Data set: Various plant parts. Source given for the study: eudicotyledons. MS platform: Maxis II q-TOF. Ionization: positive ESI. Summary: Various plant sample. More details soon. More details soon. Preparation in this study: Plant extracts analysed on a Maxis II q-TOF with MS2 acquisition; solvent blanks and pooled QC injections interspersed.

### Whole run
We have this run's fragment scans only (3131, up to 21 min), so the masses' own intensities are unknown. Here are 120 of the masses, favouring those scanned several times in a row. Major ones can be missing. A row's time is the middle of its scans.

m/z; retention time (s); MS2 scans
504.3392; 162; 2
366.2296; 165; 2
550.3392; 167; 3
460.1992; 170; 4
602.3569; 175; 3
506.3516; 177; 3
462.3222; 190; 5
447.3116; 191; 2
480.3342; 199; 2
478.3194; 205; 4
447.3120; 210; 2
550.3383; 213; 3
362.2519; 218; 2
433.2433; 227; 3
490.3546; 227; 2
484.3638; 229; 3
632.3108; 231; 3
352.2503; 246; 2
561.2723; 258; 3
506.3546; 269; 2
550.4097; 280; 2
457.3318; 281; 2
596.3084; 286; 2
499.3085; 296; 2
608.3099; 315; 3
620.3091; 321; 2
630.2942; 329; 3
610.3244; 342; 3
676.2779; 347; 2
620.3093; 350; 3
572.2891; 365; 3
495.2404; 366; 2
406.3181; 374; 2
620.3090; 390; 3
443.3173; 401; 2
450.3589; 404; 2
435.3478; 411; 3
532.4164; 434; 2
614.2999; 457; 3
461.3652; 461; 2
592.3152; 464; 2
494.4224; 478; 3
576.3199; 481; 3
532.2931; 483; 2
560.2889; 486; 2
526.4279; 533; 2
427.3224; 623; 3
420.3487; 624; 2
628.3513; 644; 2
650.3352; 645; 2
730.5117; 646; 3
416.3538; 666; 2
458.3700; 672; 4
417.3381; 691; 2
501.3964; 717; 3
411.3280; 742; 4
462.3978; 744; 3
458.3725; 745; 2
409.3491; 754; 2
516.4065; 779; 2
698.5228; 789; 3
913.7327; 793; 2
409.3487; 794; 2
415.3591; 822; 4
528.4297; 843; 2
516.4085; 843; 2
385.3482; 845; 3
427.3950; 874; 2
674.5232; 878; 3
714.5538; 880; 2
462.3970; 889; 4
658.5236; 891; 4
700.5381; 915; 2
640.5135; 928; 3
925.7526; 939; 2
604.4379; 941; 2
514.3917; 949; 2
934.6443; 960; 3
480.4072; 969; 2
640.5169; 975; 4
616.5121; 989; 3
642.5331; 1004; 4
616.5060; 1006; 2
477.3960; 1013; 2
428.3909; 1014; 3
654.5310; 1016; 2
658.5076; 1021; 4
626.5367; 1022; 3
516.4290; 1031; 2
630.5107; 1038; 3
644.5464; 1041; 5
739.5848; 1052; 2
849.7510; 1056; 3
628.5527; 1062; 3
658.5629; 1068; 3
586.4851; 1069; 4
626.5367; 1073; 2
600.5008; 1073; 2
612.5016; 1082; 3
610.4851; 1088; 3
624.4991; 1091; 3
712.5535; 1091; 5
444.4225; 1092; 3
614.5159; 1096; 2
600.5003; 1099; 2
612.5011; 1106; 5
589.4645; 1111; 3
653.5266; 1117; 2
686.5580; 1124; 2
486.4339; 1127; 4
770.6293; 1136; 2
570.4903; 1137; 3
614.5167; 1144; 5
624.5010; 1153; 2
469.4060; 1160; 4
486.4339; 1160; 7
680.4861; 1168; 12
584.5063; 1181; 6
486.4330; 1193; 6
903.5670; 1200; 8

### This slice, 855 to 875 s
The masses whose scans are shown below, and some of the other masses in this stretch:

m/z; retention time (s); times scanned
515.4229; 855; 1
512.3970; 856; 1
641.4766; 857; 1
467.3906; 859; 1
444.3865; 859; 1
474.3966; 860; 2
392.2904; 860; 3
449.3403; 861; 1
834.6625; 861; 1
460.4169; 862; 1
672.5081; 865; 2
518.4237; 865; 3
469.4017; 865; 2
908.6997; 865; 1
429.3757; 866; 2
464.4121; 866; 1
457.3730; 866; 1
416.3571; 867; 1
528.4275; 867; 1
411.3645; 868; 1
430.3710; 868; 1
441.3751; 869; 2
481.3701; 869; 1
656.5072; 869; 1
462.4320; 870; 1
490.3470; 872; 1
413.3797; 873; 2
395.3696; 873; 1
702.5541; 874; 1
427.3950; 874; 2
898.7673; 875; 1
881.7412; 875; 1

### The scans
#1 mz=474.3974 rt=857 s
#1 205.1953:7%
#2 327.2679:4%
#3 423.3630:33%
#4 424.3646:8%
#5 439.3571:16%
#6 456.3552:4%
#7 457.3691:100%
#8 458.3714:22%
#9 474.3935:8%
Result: Composition C30H52NO3+; not identified further.
Assigned peaks:
474.3935 C30H52NO3+ (precursor)
457.3691 C30H49O3+
439.3571 C30H47O2+
327.2679 C23H35O+
205.1953 C15H25+

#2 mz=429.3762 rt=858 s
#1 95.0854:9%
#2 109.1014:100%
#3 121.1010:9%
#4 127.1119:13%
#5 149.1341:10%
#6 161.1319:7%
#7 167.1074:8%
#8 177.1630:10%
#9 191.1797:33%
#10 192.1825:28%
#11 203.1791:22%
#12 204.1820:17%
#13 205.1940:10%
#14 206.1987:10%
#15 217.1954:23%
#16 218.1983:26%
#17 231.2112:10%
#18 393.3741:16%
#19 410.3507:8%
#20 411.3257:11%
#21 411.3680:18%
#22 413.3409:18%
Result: Composition C29H49O2+; not identified further.
Assigned peaks:
413.3409 C28H45O2+
231.2112 C17H27+
217.1954 C16H25+
205.1940 C15H25+
177.1630 C13H21+
167.1074 C10H15O2+
127.1119 C8H15O+
109.1014 C8H13+
95.0854 C7H11+

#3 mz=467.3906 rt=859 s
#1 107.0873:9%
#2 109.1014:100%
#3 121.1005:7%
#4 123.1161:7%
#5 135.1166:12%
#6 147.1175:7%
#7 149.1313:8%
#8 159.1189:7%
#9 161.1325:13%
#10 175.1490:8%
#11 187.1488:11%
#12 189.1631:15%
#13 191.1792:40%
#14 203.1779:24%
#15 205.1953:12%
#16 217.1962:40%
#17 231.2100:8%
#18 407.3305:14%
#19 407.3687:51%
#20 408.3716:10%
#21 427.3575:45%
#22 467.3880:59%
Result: Composition C32H51O2+; not identified further. Class: Prenol lipids.
Assigned peaks:
467.3880 C32H51O2+ (precursor)
427.3575 C29H47O2+
407.3687 C30H47+
407.3305 C29H43O+
231.2100 C17H27+
217.1962 C16H25+
205.1953 C15H25+
187.1488 C14H19+
147.1175 C11H15+
109.1014 C8H13+

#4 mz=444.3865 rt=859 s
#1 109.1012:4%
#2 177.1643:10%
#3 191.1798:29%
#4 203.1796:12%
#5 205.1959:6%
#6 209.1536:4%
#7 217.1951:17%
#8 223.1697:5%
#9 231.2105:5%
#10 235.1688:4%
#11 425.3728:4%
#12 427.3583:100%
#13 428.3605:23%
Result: Composition C29H50NO2+; not identified further.
Assigned peaks:
427.3583 C29H47O2+
235.1688 C15H23O2+
231.2105 C17H27+
223.1697 C14H23O2+
217.1951 C16H25+
209.1536 C13H21O2+
205.1959 C15H25+
177.1643 C13H21+
109.1012 C8H13+

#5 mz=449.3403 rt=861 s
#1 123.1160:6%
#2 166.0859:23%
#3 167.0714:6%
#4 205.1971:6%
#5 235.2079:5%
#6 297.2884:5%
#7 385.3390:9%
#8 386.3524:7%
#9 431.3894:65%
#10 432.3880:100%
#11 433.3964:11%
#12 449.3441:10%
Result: Composition C29H46NaO2+; not identified further. This ion alone may not settle the call. Much of the strong signal is not assigned to this ion.

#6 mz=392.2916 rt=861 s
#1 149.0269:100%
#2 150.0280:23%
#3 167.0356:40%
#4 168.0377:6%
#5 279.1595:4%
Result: Tentative composition C22H38N3O3+. The call may need more than this one scan.

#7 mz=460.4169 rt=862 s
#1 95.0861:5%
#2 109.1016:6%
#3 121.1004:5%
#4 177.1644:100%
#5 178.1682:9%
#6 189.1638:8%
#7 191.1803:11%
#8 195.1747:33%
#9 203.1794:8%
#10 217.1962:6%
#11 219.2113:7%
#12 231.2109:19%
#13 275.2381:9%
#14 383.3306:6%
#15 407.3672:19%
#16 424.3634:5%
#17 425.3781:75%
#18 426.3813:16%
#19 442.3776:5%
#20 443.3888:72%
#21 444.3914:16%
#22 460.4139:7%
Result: Composition C30H54NO2+; not identified further.
Assigned peaks:
460.4139 C30H54NO2+ (precursor)
443.3888 C30H51O2+
425.3781 C30H49O+
407.3672 C30H47+
383.3306 C27H43O+
275.2381 C19H31O+
231.2109 C17H27+
219.2113 C16H27+
217.1962 C16H25+
195.1747 C13H23O+
177.1644 C13H21+
109.1016 C8H13+
95.0861 C7H11+

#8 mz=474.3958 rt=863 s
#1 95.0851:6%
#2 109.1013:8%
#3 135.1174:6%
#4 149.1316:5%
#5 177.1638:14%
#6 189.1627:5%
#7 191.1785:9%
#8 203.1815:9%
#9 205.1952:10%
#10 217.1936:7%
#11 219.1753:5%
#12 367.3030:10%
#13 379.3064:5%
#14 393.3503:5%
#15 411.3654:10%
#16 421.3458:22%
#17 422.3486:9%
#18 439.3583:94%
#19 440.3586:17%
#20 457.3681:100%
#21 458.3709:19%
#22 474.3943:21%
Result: Composition C30H52NO3+; not identified further.
Assigned peaks:
474.3943 C30H52NO3+ (precursor)
457.3681 C30H49O3+
439.3583 C30H47O2+
421.3458 C30H45O+
393.3503 C29H45+
219.1753 C15H23O+
205.1952 C15H25+
177.1638 C13H21+
109.1013 C8H13+
95.0851 C7H11+

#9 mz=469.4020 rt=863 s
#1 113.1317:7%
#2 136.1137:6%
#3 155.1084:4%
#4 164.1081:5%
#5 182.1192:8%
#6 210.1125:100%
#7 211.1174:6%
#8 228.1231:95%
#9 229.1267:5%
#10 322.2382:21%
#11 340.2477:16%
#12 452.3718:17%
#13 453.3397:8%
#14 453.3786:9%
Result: Tentative composition C27H53N2O4+. A better scan would help confirm this.
Assigned peaks:
452.3718 C27H50NO4+
340.2477 C19H34NO4+
228.1231 C11H18NO4+
210.1125 C11H16NO3+
113.1317 C8H17+

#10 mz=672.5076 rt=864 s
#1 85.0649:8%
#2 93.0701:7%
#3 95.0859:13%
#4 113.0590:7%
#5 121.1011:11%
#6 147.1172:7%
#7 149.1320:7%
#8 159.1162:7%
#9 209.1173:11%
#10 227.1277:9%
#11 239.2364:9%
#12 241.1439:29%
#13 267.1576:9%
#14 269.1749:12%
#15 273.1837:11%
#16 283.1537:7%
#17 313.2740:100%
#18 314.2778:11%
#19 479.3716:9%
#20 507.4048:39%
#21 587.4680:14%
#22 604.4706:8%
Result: Candidate ion formulas, none certain: C37H70NO9+ 0.62. If C37H70NO9+: fragment formulas: 507.4048 C31H55O5+, 479.3716 C29H51O5+, 313.2740 C19H37O3+, 283.1537 C15H23O5+, 273.1837 C18H25O2+, 269.1749 C15H25O4+, 267.1576 C15H23O4+, 241.1439 C13H21O4+, 239.2364 C16H31O+, 227.1277 C12H19O4+, 209.1173 C12H17O3+, 159.1162 C12H15+, 147.1172 C11H15+, 113.0590 C6H9O2+, 95.0859 C7H11+, 93.0701 C7H9+, 85.0649 C5H9O+.

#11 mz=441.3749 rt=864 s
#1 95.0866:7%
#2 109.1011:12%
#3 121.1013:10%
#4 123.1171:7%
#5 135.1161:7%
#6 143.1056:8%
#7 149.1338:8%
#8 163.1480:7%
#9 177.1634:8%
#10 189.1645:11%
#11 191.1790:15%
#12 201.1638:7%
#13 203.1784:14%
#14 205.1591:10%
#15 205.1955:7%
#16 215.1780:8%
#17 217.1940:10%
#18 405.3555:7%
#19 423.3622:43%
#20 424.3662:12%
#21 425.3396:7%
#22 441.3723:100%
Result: Composition C30H49O2+; not identified further.
Assigned peaks:
441.3723 C30H49O2+ (precursor)
425.3396 C29H45O2+
423.3622 C30H47O+
217.1940 C16H25+
205.1955 C15H25+
205.1591 C14H21O+
201.1638 C15H21+
177.1634 C13H21+
109.1011 C8H13+

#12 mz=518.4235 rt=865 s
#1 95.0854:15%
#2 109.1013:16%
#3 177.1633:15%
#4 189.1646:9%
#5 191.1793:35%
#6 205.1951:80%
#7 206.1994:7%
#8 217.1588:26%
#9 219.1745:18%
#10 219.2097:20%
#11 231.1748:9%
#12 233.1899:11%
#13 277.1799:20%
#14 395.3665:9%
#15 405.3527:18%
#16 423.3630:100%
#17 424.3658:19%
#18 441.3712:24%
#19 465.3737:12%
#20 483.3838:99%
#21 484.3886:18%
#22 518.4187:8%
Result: Composition C32H56NO4+; not identified further. Class: Prenol lipids.
Assigned peaks:
518.4187 C32H56NO4+ (precursor)
483.3838 C32H51O3+
465.3737 C32H49O2+
441.3712 C30H49O2+
423.3630 C30H47O+
405.3527 C30H45+
395.3665 C29H47+
277.1799 C17H25O3+
233.1899 C16H25O+
231.1748 C16H23O+
219.2097 C16H27+
219.1745 C15H23O+
217.1588 C15H21O+
205.1951 C15H25+
177.1633 C13H21+
109.1013 C8H13+
95.0854 C7H11+

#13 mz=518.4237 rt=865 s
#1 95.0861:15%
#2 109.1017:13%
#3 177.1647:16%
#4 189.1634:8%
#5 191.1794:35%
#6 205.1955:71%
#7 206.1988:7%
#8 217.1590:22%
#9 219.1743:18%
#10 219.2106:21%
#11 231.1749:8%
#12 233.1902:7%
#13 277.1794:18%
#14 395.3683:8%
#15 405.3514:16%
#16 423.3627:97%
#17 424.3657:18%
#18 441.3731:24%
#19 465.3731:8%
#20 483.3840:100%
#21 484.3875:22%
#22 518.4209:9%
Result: Composition C32H56NO4+; not identified further. Class: Prenol lipids.
Assigned peaks:
518.4209 C32H56NO4+ (precursor)
483.3840 C32H51O3+
465.3731 C32H49O2+
441.3731 C30H49O2+
423.3627 C30H47O+
405.3514 C30H45+
395.3683 C29H47+
277.1794 C17H25O3+
233.1902 C16H25O+
231.1749 C16H23O+
219.2106 C16H27+
219.1743 C15H23O+
217.1590 C15H21O+
205.1955 C15H25+
177.1647 C13H21+
109.1017 C8H13+
95.0861 C7H11+

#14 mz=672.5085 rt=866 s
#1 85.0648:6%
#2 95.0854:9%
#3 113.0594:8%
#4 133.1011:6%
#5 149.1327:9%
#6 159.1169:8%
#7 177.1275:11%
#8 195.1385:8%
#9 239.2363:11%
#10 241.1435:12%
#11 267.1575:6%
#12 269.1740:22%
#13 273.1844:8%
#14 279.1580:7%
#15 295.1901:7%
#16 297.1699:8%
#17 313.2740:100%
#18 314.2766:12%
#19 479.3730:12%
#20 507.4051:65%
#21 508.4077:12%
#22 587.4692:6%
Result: Candidate ion formulas, none certain: C37H70NO9+ 0.61. If C37H70NO9+: fragments: 507.4051 C31H55O5+, 479.3730 C29H51O5+, 313.2740 C19H37O3+, 297.1699 C16H25O5+, 295.1901 C17H27O4+, 279.1580 C16H23O4+, 273.1844 C18H25O2+, 269.1740 C15H25O4+, 267.1575 C15H23O4+, 241.1435 C13H21O4+, 239.2363 C16H31O+, 195.1385 C12H19O2+, 177.1275 C12H17O+, 159.1169 C12H15+, 113.0594 C6H9O2+, 95.0854 C7H11+, 85.0648 C5H9O+.

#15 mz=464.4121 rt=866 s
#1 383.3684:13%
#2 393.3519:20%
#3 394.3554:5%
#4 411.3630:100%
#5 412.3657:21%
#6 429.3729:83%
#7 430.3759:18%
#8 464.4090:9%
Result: Ion C29H54NO3+, likely [M+NH4]+ of C29H50O3; structure open.
Assigned peaks:
464.4090 C29H54NO3+ (precursor)
429.3729 C29H49O2+
411.3630 C29H47O+
393.3519 C29H45+
383.3684 C28H47+

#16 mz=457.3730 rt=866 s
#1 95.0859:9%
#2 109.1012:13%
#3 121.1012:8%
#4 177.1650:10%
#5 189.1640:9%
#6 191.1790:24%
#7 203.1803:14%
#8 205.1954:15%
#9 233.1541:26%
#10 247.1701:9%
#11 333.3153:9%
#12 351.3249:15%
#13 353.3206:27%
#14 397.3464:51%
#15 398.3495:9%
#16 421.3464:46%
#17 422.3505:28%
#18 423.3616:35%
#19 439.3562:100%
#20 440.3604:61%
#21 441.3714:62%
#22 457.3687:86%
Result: Small ions: 109.1012 C8H13+, 95.0859 C7H11+.

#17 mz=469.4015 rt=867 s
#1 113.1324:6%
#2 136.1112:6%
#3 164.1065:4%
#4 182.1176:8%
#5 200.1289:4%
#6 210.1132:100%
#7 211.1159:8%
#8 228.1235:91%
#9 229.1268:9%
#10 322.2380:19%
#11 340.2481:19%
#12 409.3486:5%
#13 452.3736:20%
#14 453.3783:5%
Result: Tentative composition C27H53N2O4+.
Assigned peaks:
452.3736 C27H50NO4+
340.2481 C19H34NO4+
228.1235 C11H18NO4+
210.1132 C11H16NO3+
200.1289 C10H18NO3+
182.1176 C10H16NO2+
164.1065 C10H14NO+
136.1112 C9H14N+
113.1324 C8H17+

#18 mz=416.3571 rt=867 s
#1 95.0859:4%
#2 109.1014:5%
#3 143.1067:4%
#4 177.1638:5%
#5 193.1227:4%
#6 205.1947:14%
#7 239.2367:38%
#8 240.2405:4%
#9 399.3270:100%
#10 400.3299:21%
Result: Neutral losses: NH3 to 399.3270. Small ions: 109.1014 C8H13+. Candidate ion formulas, none certain: C24H50NO2S+ 0.29.

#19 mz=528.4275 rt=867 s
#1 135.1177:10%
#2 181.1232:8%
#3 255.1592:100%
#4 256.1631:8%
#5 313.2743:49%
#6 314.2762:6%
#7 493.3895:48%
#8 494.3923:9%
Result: Composition C30H58NO6+; not identified further.
Assigned peaks:
493.3895 C30H53O5+
313.2743 C19H37O3+
255.1592 C14H23O4+
181.1232 C11H17O2+

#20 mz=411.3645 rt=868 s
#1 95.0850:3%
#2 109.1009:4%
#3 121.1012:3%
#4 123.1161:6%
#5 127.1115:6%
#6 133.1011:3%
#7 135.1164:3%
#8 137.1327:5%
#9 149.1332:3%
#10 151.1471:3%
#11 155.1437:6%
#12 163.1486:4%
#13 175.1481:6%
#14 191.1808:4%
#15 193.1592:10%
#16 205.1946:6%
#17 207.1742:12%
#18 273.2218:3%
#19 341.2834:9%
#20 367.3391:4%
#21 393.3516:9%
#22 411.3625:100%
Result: Composition C29H47O+; not identified further.
Assigned peaks:
411.3625 C29H47O+ (precursor)
393.3516 C29H45+
341.2834 C24H37O+
273.2218 C19H29O+
207.1742 C14H23O+
205.1946 C15H25+
193.1592 C13H21O+
155.1437 C10H19O+
137.1327 C10H17+
127.1115 C8H15O+
109.1009 C8H13+
95.0850 C7H11+

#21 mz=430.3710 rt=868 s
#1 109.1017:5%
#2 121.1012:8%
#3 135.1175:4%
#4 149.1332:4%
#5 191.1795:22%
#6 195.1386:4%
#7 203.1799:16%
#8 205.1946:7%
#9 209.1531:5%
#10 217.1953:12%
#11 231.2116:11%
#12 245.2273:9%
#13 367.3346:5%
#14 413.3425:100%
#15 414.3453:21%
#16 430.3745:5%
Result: Tentative composition C28H48NO2+.
Assigned peaks:
413.3425 C28H45O2+
367.3346 C27H43+
245.2273 C18H29+
231.2116 C17H27+
217.1953 C16H25+
209.1531 C13H21O2+
205.1946 C15H25+
195.1386 C12H19O2+
109.1017 C8H13+

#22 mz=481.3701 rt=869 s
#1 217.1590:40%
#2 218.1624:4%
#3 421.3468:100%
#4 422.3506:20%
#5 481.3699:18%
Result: Composition C32H49O3+; not identified further. Class: Prenol lipids.
Assigned peaks:
481.3699 C32H49O3+ (precursor)
421.3468 C30H45O+
217.1590 C15H21O+

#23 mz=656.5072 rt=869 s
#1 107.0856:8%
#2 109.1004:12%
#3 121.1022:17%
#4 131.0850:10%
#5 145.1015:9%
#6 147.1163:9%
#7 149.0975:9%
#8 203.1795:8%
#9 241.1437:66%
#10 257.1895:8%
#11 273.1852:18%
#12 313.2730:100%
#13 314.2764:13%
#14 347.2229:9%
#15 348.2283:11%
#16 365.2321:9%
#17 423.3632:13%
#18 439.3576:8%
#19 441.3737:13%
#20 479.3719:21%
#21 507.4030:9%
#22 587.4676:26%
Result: Small ions: 147.1163 C11H15+, 145.1015 C11H13+, 131.0850 C10H11+, 109.1004 C8H13+, 107.0856 C8H11+.

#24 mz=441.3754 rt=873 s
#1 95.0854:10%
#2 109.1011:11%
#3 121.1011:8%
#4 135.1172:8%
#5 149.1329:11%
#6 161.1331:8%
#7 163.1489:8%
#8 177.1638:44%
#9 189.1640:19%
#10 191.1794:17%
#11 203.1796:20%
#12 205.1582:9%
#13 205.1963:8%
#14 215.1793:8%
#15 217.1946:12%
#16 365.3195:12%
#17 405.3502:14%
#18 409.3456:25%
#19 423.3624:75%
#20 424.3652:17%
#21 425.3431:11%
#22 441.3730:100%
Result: Composition C30H49O2+; not identified further.
Assigned peaks:
441.3730 C30H49O2+ (precursor)
425.3431 C29H45O2+
423.3624 C30H47O+
409.3456 C29H45O+
405.3502 C30H45+
365.3195 C27H41+
217.1946 C16H25+
215.1793 C16H23+
205.1963 C15H25+
205.1582 C14H21O+
177.1638 C13H21+
109.1011 C8H13+
95.0854 C7H11+

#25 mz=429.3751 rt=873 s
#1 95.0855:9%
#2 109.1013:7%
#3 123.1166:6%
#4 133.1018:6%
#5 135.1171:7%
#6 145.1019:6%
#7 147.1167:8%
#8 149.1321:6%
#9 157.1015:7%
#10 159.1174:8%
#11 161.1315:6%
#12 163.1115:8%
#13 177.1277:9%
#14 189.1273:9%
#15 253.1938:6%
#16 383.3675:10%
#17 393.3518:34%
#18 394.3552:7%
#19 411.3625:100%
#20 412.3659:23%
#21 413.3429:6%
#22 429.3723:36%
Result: Ion C29H49O2+, likely [M+H]+ of C29H48O2; structure open.
Assigned peaks:
429.3723 C29H49O2+ (precursor)
413.3429 C28H45O2+
411.3625 C29H47O+
393.3518 C29H45+
383.3675 C28H47+
189.1273 C13H17O+
177.1277 C12H17O+
163.1115 C11H15O+
159.1174 C12H15+
157.1015 C12H13+
147.1167 C11H15+
145.1019 C11H13+
109.1013 C8H13+
95.0855 C7H11+
Structure candidates for C29H48O2 [M+H]+, most likely first:
CCC(CCC(C)C1CCC2C3C(=O)C=C4CC(O)CCC4(C)C3CCC12C)C(C)C: 0.10
CCC(CCC(C)C1CCC2C3C(C=O)=C4CC(O)CCC4(C)C3CCC12C)C(C)C: 0.08
Stigmastane-3,6-dione, CCC(CCC(C)C1CCC2C3CC(=O)C4CC(=O)CCC4(C)C3CCC12C)C(C)C: 0.04
something else: 0.78

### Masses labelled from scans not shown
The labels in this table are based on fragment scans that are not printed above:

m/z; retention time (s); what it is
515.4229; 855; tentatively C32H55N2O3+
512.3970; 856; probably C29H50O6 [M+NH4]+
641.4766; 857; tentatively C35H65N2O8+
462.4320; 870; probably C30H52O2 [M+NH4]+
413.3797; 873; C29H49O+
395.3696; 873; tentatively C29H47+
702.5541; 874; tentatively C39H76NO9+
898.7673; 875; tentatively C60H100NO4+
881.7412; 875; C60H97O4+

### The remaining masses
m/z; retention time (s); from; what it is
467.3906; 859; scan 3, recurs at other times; C32H51O2+ (perhaps background, or a peak's tail)
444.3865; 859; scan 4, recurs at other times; C29H50NO2+ (perhaps background, or a peak's tail)
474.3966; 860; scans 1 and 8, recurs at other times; C30H52NO3+ (perhaps background, or a peak's tail)
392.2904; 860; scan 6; tentatively C22H38N3O3+
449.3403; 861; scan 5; probably C29H46NaO2+ (the spectrum may be mixed)
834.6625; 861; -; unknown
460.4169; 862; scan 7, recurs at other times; C30H54NO2+ (perhaps background, or a peak's tail)
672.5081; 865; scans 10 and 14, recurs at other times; unknown (perhaps background, or a peak's tail)
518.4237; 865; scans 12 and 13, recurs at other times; C32H56NO4+ (perhaps background, or a peak's tail)
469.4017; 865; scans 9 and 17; tentatively C27H53N2O4+
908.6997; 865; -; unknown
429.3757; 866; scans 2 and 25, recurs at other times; probably C29H48O2 [M+H]+ (perhaps background, or a peak's tail)
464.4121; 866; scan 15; probably C29H50O3 [M+NH4]+
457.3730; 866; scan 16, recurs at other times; unknown (perhaps background, or a peak's tail)
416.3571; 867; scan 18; unknown
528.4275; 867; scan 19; C30H58NO6+
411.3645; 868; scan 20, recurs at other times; C29H47O+ (perhaps background, or a peak's tail)
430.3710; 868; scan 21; tentatively C28H48NO2+
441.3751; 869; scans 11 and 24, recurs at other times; C30H49O2+ (perhaps background, or a peak's tail)
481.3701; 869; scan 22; C32H49O3+
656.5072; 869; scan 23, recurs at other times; unknown (perhaps background, or a peak's tail)
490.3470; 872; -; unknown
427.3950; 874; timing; probably [M+H-H2O]+ of the molecule that gives 462.4320 (C30H52O2)

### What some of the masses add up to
- At 870 s, 2 masses probably come from one molecule, C30H52O2: 462.4320 [M+NH4]+ and 427.3950 [M+H-H2O]+.